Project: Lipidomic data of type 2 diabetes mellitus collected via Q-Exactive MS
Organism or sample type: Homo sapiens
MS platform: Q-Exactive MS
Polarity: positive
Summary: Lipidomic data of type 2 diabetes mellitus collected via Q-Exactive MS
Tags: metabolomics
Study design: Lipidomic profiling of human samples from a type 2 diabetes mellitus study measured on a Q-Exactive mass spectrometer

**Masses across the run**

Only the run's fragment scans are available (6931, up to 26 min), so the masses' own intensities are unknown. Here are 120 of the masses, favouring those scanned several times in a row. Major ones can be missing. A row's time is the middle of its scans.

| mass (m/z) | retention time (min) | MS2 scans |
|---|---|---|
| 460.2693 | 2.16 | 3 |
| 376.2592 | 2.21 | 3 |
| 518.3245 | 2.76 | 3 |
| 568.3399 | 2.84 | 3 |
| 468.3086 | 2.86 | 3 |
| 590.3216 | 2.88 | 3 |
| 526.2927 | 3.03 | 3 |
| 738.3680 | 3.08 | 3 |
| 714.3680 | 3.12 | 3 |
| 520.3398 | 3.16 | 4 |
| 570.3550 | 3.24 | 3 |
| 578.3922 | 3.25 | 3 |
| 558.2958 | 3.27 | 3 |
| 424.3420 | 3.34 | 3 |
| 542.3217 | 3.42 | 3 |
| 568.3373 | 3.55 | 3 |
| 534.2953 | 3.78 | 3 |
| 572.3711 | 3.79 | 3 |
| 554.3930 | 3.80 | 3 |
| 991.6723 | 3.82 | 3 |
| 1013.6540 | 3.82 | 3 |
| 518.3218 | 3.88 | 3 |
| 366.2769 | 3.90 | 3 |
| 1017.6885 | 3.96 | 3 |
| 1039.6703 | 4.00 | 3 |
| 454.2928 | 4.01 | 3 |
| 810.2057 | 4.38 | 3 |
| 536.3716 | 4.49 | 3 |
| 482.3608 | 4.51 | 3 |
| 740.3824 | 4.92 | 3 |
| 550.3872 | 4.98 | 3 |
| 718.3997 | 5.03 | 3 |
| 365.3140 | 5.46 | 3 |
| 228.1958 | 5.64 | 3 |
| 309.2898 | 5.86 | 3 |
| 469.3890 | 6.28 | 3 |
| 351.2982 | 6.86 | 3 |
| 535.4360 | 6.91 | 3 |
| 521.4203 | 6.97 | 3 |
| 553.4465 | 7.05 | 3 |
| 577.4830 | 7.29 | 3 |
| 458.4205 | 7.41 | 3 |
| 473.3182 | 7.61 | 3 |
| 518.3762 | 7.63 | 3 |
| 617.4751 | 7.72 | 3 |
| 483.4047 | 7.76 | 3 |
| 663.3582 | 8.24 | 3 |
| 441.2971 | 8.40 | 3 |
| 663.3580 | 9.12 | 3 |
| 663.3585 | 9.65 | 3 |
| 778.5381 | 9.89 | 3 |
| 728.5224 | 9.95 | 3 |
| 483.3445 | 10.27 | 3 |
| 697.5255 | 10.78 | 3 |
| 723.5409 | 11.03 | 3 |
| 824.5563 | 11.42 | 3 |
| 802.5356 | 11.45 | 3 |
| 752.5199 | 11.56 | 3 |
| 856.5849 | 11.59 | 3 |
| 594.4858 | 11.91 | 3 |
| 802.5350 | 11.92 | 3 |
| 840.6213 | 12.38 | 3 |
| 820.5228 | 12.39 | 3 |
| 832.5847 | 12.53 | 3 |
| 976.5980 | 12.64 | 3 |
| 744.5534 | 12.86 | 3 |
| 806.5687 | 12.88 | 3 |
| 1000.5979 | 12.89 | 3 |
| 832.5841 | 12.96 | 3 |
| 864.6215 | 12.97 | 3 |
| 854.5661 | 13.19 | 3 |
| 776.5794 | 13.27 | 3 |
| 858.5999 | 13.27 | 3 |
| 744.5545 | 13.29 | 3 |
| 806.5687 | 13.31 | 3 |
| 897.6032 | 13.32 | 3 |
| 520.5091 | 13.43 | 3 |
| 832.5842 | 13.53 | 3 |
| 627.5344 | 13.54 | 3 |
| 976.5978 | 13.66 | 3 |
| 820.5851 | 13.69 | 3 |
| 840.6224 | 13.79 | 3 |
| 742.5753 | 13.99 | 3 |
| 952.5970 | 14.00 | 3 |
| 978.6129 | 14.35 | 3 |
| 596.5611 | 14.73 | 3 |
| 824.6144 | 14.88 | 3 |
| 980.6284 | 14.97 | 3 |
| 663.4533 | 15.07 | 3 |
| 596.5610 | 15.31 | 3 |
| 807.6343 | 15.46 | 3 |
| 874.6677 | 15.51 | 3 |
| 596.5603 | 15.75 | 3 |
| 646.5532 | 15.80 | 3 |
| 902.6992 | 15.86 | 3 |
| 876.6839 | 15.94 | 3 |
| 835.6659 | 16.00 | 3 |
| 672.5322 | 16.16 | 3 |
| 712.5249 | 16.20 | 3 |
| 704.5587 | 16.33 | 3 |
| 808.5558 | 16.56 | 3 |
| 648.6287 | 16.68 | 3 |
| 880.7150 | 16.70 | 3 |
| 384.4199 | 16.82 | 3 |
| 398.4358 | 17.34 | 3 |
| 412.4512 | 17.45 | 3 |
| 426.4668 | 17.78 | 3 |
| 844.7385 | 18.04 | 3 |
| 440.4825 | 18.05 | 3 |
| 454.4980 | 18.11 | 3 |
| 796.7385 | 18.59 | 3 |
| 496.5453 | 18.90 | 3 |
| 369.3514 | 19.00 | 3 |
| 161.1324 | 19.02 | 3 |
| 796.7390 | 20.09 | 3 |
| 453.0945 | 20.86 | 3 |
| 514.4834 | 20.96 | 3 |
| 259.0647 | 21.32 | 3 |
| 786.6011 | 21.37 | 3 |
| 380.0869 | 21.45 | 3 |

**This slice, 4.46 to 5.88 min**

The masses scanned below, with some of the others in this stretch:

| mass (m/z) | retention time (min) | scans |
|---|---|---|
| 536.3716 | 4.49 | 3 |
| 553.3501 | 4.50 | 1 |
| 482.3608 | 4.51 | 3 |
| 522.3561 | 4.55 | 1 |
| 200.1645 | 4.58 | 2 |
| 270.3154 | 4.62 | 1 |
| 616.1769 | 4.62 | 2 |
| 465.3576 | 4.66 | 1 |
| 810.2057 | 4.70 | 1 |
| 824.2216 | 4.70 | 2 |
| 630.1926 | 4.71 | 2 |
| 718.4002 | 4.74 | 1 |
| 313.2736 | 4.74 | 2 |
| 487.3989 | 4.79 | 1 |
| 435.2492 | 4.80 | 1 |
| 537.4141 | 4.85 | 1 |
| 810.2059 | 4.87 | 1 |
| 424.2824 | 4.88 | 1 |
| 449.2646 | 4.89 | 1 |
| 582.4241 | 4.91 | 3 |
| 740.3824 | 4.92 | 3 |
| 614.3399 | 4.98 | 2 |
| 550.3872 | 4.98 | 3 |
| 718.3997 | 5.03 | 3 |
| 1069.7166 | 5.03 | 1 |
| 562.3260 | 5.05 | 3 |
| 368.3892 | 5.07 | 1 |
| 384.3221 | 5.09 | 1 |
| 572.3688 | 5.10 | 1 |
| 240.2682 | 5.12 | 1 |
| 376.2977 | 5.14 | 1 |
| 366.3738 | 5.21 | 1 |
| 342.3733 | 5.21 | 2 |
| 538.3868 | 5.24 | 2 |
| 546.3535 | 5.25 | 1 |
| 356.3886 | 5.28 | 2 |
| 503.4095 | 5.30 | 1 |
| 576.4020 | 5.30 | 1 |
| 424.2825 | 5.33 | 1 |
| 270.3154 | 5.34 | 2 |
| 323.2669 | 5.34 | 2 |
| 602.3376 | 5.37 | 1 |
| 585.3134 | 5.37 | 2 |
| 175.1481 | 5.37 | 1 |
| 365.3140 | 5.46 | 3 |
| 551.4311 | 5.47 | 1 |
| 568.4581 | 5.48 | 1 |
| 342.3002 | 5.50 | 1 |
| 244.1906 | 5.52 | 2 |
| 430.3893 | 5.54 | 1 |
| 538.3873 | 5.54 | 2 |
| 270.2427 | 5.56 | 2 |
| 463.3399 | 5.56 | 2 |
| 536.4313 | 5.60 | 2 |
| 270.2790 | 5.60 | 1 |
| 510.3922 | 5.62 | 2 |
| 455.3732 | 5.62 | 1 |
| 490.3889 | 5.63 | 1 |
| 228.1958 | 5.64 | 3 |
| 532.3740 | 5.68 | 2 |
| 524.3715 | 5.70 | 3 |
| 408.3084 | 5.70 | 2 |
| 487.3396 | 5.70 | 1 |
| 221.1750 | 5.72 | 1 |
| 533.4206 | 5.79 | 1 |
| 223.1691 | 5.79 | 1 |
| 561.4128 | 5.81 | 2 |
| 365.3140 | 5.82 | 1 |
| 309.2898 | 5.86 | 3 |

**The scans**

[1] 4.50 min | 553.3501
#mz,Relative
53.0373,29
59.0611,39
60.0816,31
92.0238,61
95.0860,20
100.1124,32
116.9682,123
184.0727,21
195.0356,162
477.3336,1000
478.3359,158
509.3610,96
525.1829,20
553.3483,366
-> Best ion formula, uncertain: C32H50NaO6+.

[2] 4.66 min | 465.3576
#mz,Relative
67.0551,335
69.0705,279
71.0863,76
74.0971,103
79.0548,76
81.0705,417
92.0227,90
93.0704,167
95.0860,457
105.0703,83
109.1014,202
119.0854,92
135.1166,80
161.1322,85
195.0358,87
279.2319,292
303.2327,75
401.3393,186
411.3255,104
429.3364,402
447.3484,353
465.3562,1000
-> Best ion formula, uncertain: C28H49O5+. Estimated probability 0.74.
Peaks: 465.3562: C28H49O5+ precursor; 447.3484: C28H47O4+ (loss of H2O); 429.3364: C28H45O3+ (loss of 2 H2O); 303.2327: C20H31O2+; 279.2319: C18H31O2+; 161.1322: C12H17+; 135.1166: C10H15+; 119.0854: C9H11+; 109.1014: C8H13+; 105.0703: C8H9+; 95.0860: C7H11+; 93.0704: C7H9+; 81.0705: C6H9+; 79.0548: C6H7+; 71.0863: C5H11+; 69.0705: C5H9+; 67.0551: C5H7+

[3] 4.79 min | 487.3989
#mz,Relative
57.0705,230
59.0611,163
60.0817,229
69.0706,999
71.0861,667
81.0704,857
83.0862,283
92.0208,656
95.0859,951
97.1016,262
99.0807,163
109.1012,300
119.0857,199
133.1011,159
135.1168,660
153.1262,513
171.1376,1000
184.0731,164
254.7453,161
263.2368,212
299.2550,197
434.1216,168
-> Ion C28H55O6+, likely [M+H]+ of C28H54O6; structure open. Estimated probability 0.93. Class: Fatty Acyls.
Peaks: 171.1376: C10H19O2+; 135.1168: C10H15+; 133.1011: C10H13+; 119.0857: C9H11+; 109.1012: C8H13+; 99.0807: C6H11O+; 97.1016: C7H13+; 95.0859: C7H11+; 83.0862: C6H11+; 81.0704: C6H9+; 71.0861: C5H11+; 69.0706: C5H9+; 57.0705: C4H9+

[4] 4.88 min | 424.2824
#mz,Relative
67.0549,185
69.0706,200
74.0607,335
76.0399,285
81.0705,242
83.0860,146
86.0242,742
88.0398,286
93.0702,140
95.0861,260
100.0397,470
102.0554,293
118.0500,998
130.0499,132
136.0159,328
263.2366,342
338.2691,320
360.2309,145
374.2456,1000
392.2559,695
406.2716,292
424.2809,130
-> Formula only (level 4): C20H42NO6P, [M+H]+.
Peaks: 424.2809: C20H43NO6P+ precursor; 406.2716: C20H41NO5P+ (loss of H2O); 374.2456: C19H37NO4P+; 360.2309: C18H35NO4P+; 338.2691: C20H36NO3+; 136.0159: C3H7NO3P+; 130.0499: C5H8NO3+; 118.0500: C4H8NO3+; 102.0554: C4H8NO2+; 100.0397: C4H6NO2+; 95.0861: C7H11+; 93.0702: C7H9+; 88.0398: C3H6NO2+; 86.0242: C3H4NO2+; 83.0860: C6H11+; 81.0705: C6H9+; 76.0399: C2H6NO2+; 74.0607: C3H8NO+; 69.0706: C5H9+; 67.0549: C5H7+

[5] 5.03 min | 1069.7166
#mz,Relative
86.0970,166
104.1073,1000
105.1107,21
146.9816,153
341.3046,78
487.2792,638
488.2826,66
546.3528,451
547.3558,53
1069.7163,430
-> Composition C52H108N2NaO14P2+; not identified further. Estimated probability 0.99. Class: Glycerophospholipids.
Peaks: 1069.7163: C52H108N2NaO14P2+ precursor; 146.9816: C2H5NaO4P+; 104.1073: C5H14NO+; 86.0970: C5H12N+

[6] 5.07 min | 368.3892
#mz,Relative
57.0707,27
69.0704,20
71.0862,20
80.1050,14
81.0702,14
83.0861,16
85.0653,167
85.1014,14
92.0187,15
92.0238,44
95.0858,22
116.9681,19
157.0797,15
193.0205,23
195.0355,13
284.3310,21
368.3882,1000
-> Composition C24H50NO+; not identified further. Estimated probability 0.99.
Peaks: 368.3882: C24H50NO+ precursor; 95.0858: C7H11+; 85.1014: C6H13+; 85.0653: C5H9O+; 83.0861: C6H11+; 81.0702: C6H9+; 71.0862: C5H11+; 69.0704: C5H9+; 57.0707: C4H9+

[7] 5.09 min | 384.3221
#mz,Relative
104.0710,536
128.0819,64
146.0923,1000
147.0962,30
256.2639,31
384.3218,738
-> Ion C21H42N3O3+, likely [M+H]+ of C21H41N3O3; structure open. Estimated probability 0.91. Class: Carboxylic acids and derivatives.
Peaks: 384.3218: C21H42N3O3+ precursor; 146.0923: C5H12N3O2+; 128.0819: C5H10N3O+; 104.0710: C4H10NO2+
Ranked candidates for C21H41N3O3 [M+H]+: CCCCCCCCCCCCCCCC(=O)NC(=N)N(C)CC(=O)OC (in silico) (15%); something else (85%)

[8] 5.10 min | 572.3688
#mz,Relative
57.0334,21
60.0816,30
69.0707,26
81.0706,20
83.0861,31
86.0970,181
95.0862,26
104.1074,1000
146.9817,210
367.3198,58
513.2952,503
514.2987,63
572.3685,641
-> Ion C28H56NNaO7P+, likely [M+Na]+ of C28H56NO7P; structure open. Estimated probability 0.99. Class: Glycerophospholipids.
Peaks: 572.3685: C28H56NNaO7P+ precursor; 513.2952: C25H47NaO7P+ (loss of C3H9N); 367.3198: C21H44NaO3+; 146.9817: C2H5NaO4P+; 104.1074: C5H14NO+; 86.0970: C5H12N+

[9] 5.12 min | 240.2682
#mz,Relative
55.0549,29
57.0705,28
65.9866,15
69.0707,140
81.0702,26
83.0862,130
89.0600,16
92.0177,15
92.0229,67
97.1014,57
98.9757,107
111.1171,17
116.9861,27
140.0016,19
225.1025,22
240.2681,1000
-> Composition C16H34N+; not identified further. Estimated probability 1.00.
Peaks: 240.2681: C16H34N+ precursor; 111.1171: C8H15+; 97.1014: C7H13+; 83.0862: C6H11+; 81.0702: C6H9+; 69.0707: C5H9+; 57.0705: C4H9+; 55.0549: C4H7+

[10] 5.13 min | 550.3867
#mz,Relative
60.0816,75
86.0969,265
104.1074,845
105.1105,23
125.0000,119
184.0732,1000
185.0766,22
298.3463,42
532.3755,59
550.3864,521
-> LPC 20:1, C28H56NO7P, [M+H]+; lysophosphatidylcholine by its class-specific fragments. Double-bond position and branching are not determined.
Peaks: 550.3864: C28H57NO7P+ precursor; 184.0732: C5H15NO4P+; 125.0000: C2H6O4P+; 104.1074: C5H14NO+; 86.0969: C5H12N+; 60.0816: C3H10N+

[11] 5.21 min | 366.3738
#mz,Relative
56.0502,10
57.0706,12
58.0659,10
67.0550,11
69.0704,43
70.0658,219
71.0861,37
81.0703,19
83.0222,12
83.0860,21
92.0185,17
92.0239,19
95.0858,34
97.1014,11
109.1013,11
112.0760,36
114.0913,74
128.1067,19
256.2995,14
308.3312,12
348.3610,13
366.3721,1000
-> Composition C24H48NO+; not identified further. Estimated probability 0.98.
Peaks: 366.3721: C24H48NO+ precursor; 308.3312: C21H42N+ (loss of C3H6O); 128.1067: C7H14NO+; 114.0913: C6H12NO+; 112.0760: C6H10NO+; 109.1013: C8H13+; 97.1014: C7H13+; 95.0858: C7H11+; 83.0860: C6H11+; 81.0703: C6H9+; 71.0861: C5H11+; 70.0658: C4H8N+; 69.0704: C5H9+; 67.0550: C5H7+; 58.0659: C3H8N+; 57.0706: C4H9+; 56.0502: C3H6N+

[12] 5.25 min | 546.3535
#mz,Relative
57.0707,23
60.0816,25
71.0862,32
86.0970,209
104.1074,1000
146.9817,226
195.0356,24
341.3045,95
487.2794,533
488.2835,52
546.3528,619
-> C26H54NO7P, seen as [M+Na]+: LPC 18:0.
Peaks: 546.3528: C26H54NNaO7P+ precursor; 487.2794: C23H45NaO7P+ (loss of C3H9N); 146.9817: C2H5NaO4P+; 104.1074: C5H14NO+; 86.0970: C5H12N+; 71.0862: C5H11+; 60.0816: C3H10N+; 57.0707: C4H9+

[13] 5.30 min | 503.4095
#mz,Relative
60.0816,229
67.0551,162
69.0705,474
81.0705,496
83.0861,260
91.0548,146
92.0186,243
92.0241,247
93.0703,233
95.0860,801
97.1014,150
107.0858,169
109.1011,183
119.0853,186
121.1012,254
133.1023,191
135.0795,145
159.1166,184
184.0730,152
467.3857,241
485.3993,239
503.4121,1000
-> Composition C32H55O4+; not identified further. Estimated probability 0.95.
Peaks: 503.4121: C32H55O4+ precursor; 485.3993: C32H53O3+ (loss of H2O); 159.1166: C12H15+; 133.1023: C10H13+; 121.1012: C9H13+; 119.0853: C9H11+; 109.1011: C8H13+; 107.0858: C8H11+; 97.1014: C7H13+; 95.0860: C7H11+; 93.0703: C7H9+; 91.0548: C7H7+; 83.0861: C6H11+; 81.0705: C6H9+; 69.0705: C5H9+; 67.0551: C5H7+

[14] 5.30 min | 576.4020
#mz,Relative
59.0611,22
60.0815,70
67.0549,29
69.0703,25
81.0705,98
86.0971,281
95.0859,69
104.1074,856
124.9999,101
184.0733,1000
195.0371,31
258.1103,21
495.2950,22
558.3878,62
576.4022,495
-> Level 3: LPC 22:2 | C30H58NO7P | [M+H]+.
Peaks: 576.4022: C30H59NO7P+ precursor; 184.0733: C5H15NO4P+; 124.9999: C2H6O4P+; 104.1074: C5H14NO+; 95.0859: C7H11+; 86.0971: C5H12N+; 81.0705: C6H9+; 60.0815: C3H10N+

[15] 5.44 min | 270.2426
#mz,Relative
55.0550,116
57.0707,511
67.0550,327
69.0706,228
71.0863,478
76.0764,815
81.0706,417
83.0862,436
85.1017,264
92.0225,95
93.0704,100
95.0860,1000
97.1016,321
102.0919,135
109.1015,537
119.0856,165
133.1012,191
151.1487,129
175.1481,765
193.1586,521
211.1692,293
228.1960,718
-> Composition C16H32NO2+; not identified further. Estimated probability 0.90.
Peaks: 228.1960: C13H26NO2+ (loss of C3H6); 211.1692: C13H23O2+ (loss of C3H9N); 193.1586: C13H21O+; 175.1481: C13H19+; 151.1487: C11H19+; 133.1012: C10H13+; 119.0856: C9H11+; 109.1015: C8H13+; 102.0919: C5H12NO+; 97.1016: C7H13+; 95.0860: C7H11+; 93.0704: C7H9+; 85.1017: C6H13+; 83.0862: C6H11+; 81.0706: C6H9+; 76.0764: C3H10NO+; 71.0863: C5H11+; 69.0706: C5H9+; 67.0550: C5H7+; 57.0707: C4H9+; 55.0550: C4H7+

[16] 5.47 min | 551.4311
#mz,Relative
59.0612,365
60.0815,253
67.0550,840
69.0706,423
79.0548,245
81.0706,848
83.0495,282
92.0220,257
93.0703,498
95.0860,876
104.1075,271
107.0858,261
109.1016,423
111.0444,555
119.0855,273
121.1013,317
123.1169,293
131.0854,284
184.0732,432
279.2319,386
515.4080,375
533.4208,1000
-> Formula only (level 4): C33H58O6, [M+H]+.
Peaks: 533.4208: C33H57O5+ (loss of H2O); 279.2319: C18H31O2+; 131.0854: C10H11+; 123.1169: C9H15+; 121.1013: C9H13+; 119.0855: C9H11+; 111.0444: C6H7O2+; 109.1016: C8H13+; 107.0858: C8H11+; 95.0860: C7H11+; 93.0703: C7H9+; 83.0495: C5H7O+; 81.0706: C6H9+; 79.0548: C6H7+; 69.0706: C5H9+; 67.0550: C5H7+

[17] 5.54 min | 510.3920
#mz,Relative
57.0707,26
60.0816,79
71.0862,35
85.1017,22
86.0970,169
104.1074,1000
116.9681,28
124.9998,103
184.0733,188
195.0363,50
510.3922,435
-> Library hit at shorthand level: LPC O-18:0 | C26H56NO6P | [M+H]+. (ether lysophosphatidylcholine).
Peaks: 510.3922: C26H57NO6P+ precursor; 184.0733: C5H15NO4P+; 124.9998: C2H6O4P+; 104.1074: C5H14NO+; 86.0970: C5H12N+; 85.1017: C6H13+; 71.0862: C5H11+; 60.0816: C3H10N+; 57.0707: C4H9+

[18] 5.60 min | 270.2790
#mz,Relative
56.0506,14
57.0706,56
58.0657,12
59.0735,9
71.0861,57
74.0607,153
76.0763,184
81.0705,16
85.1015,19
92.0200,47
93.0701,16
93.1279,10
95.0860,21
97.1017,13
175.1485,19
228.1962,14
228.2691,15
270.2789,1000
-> Composition C17H36NO+; not identified further. Estimated probability 0.98.
Peaks: 270.2789: C17H36NO+ precursor; 228.2691: C15H34N+ (loss of C2H2O); 97.1017: C7H13+; 95.0860: C7H11+; 93.0701: C7H9+; 85.1015: C6H13+; 81.0705: C6H9+; 76.0763: C3H10NO+; 74.0607: C3H8NO+; 71.0861: C5H11+; 58.0657: C3H8N+; 57.0706: C4H9+; 56.0506: C3H6N+

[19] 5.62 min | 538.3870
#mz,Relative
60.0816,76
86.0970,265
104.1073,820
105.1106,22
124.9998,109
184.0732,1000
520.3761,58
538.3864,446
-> [M+H]+ of LPC 19:0, C27H56NO7P (rule-based lipid annotation).
Peaks: 538.3864: C27H57NO7P+ precursor; 520.3761: C27H55NO6P+ (loss of H2O); 184.0732: C5H15NO4P+; 124.9998: C2H6O4P+; 104.1073: C5H14NO+; 86.0970: C5H12N+; 60.0816: C3H10N+

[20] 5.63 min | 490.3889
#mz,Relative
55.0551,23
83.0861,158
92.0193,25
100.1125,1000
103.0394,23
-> Composition C30H52NO4+; not identified further. Estimated probability 0.99. Class: Steroids and steroid derivatives.
Peaks: 100.1125: C6H14N+; 83.0861: C6H11+

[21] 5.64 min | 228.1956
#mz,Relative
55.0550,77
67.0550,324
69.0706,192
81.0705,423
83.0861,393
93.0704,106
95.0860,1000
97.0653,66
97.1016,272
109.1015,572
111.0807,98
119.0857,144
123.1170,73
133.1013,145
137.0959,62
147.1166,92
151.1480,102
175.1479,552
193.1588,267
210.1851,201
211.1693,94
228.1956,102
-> Composition C13H26NO2+; not identified further. Estimated probability 1.00. Class: Fatty Acyls.
Peaks: 228.1956: C13H26NO2+ precursor; 211.1693: C13H23O2+ (loss of NH3); 210.1851: C13H24NO+ (loss of H2O); 193.1588: C13H21O+ (loss of H2O + NH3); 175.1479: C13H19+ (loss of 2 H2O + NH3); 151.1480: C11H19+ (loss of C2H7NO2); 147.1166: C11H15+; 133.1013: C10H13+; 123.1170: C9H15+; 119.0857: C9H11+; 111.0807: C7H11O+; 109.1015: C8H13+; 97.1016: C7H13+; 97.0653: C6H9O+; 95.0860: C7H11+; 93.0704: C7H9+; 83.0861: C6H11+; 81.0705: C6H9+; 69.0706: C5H9+; 67.0550: C5H7+; 55.0550: C4H7+

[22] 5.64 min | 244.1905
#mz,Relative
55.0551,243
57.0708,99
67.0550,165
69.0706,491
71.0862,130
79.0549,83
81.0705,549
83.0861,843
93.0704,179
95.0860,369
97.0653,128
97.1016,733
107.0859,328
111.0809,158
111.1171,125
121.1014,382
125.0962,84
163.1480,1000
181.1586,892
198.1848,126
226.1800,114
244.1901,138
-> Ion C13H26NO3+, likely [M+H]+ of C13H25NO3; structure open. Estimated probability 0.92. Class: Fatty Acyls.
Peaks: 244.1901: C13H26NO3+ precursor; 226.1800: C13H24NO2+ (loss of H2O); 181.1586: C12H21O+ (loss of CH5NO2); 163.1480: C12H19+; 125.0962: C8H13O+; 121.1014: C9H13+; 111.1171: C8H15+; 111.0809: C7H11O+; 107.0859: C8H11+; 97.1016: C7H13+; 97.0653: C6H9O+; 95.0860: C7H11+; 93.0704: C7H9+; 83.0861: C6H11+; 81.0705: C6H9+; 79.0549: C6H7+; 71.0862: C5H11+; 69.0706: C5H9+; 67.0550: C5H7+; 57.0708: C4H9+; 55.0551: C4H7+
Ranked candidates for C13H25NO3 [M+H]+: 13-amino-13-oxotridecanoic acid, NC(=O)CCCCCCCCCCCC(=O)O (in silico) (13%); something else (87%)

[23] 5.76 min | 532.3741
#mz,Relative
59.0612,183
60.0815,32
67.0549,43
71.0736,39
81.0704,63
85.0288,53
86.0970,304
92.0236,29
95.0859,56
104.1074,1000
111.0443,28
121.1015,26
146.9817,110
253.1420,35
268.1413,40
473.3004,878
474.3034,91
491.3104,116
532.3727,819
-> This mass peaks at the same time as that of scan 17, and the two masses fit one molecule, C26H56NO6P, as [M+H]+ there and [M+Na]+ here. C26H56NO6P, [M+Na]+: LPC O-18:0 or an isomer (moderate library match). Compound class: ether lysophosphatidylcholine.
Peaks: 532.3727: C26H56NNaO6P+ precursor; 473.3004: C23H47NaO6P+ (loss of C3H9N); 146.9817: C2H5NaO4P+; 104.1074: C5H14NO+; 86.0970: C5H12N+

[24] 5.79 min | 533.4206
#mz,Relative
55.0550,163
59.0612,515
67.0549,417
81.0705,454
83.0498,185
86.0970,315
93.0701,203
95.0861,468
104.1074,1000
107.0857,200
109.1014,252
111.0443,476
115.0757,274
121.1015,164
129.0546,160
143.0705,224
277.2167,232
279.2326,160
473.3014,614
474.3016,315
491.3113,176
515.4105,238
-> Mass differences fit H2O to 515.4105. By mass alone: 143.0705 C7H11O3+, 129.0546 C6H9O3+, 121.1015 C9H13+, 115.0757 C6H11O2+, 111.0443 C6H7O2+, 109.1014 C8H13+, 107.0857 C8H11+, 104.1074 C5H14NO+, 95.0861 C7H11+, 93.0701 C7H9+, 86.0970 C5H12N+, 83.0498 C5H7O+, 81.0705 C6H9+, 67.0549 C5H7+. Commonly read as 104.1074 (choline), 86.0970 (leucine or isoleucine immonium), though other structures fit. No confident formula. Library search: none.

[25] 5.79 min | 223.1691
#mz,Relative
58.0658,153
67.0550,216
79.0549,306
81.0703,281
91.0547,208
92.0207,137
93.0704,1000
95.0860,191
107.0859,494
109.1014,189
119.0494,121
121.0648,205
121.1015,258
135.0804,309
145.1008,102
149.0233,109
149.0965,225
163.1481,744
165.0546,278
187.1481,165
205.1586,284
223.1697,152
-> Composition C14H23O2+; not identified further. Estimated probability 1.00.
Peaks: 223.1697: C14H23O2+ precursor; 205.1586: C14H21O+ (loss of H2O); 187.1481: C14H19+ (loss of 2 H2O); 163.1481: C12H19+ (loss of C2H4O2); 149.0965: C10H13O+ (loss of C4H10O); 145.1008: C11H13+; 135.0804: C9H11O+ (loss of C5H12O); 121.1015: C9H13+; 121.0648: C8H9O+; 119.0494: C8H7O+; 109.1014: C8H13+; 107.0859: C8H11+; 95.0860: C7H11+; 93.0704: C7H9+; 91.0547: C7H7+; 81.0703: C6H9+; 79.0549: C6H7+; 67.0550: C5H7+

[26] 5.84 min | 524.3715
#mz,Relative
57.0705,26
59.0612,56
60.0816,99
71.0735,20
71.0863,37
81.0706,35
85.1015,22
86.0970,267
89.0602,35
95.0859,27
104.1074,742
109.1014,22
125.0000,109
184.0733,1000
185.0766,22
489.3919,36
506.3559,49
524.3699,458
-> lysophosphatidylcholine; LPC 18:0; C26H54NO7P; [M+H]+. Branching and the place of the chain on the backbone are not determined.
Peaks: 524.3699: C26H55NO7P+ precursor; 184.0733: C5H15NO4P+; 125.0000: C2H6O4P+; 104.1074: C5H14NO+; 86.0970: C5H12N+; 60.0816: C3H10N+

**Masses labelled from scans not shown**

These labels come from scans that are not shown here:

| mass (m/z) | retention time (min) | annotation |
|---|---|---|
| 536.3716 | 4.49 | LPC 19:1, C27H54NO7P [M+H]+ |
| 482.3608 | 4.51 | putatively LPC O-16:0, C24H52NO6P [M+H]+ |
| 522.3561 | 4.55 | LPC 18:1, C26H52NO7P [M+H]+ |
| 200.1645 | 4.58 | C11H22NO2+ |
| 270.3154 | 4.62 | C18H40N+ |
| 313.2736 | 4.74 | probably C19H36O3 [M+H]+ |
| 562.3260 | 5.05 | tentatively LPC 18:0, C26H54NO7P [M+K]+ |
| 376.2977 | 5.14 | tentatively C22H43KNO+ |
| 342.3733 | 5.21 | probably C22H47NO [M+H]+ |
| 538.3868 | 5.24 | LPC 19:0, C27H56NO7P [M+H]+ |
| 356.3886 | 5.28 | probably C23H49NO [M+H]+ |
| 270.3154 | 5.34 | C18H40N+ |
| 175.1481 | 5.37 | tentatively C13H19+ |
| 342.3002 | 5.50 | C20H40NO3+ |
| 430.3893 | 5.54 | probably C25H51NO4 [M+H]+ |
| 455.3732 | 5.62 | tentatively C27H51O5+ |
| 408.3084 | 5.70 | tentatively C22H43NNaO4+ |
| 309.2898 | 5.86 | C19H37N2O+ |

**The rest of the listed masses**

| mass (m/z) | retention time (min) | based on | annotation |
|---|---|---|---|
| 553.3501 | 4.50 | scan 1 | tentatively C32H50NaO6+ |
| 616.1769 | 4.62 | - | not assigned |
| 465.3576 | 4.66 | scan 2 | tentatively C28H49O5+ |
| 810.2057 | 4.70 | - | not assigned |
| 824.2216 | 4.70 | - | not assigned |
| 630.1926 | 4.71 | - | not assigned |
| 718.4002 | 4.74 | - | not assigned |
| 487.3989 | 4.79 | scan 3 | probably C28H54O6 [M+H]+ |
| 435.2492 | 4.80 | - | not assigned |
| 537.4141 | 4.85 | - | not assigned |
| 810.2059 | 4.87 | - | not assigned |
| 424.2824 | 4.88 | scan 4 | probably C20H42NO6P [M+H]+ |
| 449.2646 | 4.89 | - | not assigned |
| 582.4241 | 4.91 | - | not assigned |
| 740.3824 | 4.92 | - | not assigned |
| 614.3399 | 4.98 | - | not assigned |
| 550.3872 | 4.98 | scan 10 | LPC 20:1, C28H56NO7P [M+H]+ |
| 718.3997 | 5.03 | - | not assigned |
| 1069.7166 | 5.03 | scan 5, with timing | probably [2M+Na]+ of the molecule that gives 562.3260 (tentatively LPC 18:0) |
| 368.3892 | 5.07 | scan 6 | C24H50NO+ |
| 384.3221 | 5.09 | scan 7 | probably C21H41N3O3 [M+H]+ |
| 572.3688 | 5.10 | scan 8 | probably C28H56NO7P [M+Na]+ |
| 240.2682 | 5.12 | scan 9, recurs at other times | C16H34N+ (perhaps background, or a peak's tail) |
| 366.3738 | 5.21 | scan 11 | C24H48NO+ |
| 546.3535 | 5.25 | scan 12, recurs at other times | putatively LPC 18:0, C26H54NO7P [M+Na]+ (perhaps background, or a peak's tail) |
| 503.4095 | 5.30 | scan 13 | C32H55O4+ |
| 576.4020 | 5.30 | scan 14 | LPC 22:2, C30H58NO7P [M+H]+ |
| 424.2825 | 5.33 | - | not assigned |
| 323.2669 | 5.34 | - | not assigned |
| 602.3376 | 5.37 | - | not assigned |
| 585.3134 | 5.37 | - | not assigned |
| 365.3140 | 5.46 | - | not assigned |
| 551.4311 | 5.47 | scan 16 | probably C33H58O6 [M+H]+ |
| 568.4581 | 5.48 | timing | probably [M+NH4]+ of the molecule that gives 551.4311 (C33H58O6) |
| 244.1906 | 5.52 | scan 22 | probably C13H25NO3 [M+H]+ |
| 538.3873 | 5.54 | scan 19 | LPC 19:0, C27H56NO7P [M+H]+ |
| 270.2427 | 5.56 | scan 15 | C16H32NO2+ |
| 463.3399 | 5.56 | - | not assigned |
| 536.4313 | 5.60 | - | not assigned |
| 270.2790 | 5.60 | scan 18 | C17H36NO+ |
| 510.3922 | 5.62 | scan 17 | putatively LPC O-18:0, C26H56NO6P [M+H]+ |
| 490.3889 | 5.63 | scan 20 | C30H52NO4+ |
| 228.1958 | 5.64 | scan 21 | C13H26NO2+ |
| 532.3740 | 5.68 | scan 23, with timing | probably [M+Na]+ of the molecule that gives 510.3922 (putatively LPC O-18:0) |
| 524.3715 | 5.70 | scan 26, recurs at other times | LPC 18:0, C26H54NO7P [M+H]+ (perhaps background, or a peak's tail) |
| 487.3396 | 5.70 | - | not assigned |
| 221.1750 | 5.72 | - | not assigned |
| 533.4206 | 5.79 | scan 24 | not assigned |
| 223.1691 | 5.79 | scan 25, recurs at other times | C14H23O2+ (perhaps background, or a peak's tail) |
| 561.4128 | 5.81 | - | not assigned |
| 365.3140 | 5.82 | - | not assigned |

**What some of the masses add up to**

- At 5.05 min, 2 masses probably come from one molecule, tentatively LPC 18:0 (C26H54NO7P): 562.3260 [M+K]+ and 1069.7166 [2M+Na]+.
- At 5.47 min, 2 masses probably come from one molecule, C33H58O6: 551.4311 [M+H]+ and 568.4581 [M+NH4]+.
- At 5.62 min, 2 masses probably come from one molecule, putatively LPC O-18:0 (C26H56NO6P): 510.3922 [M+H]+ and 532.3740 [M+Na]+.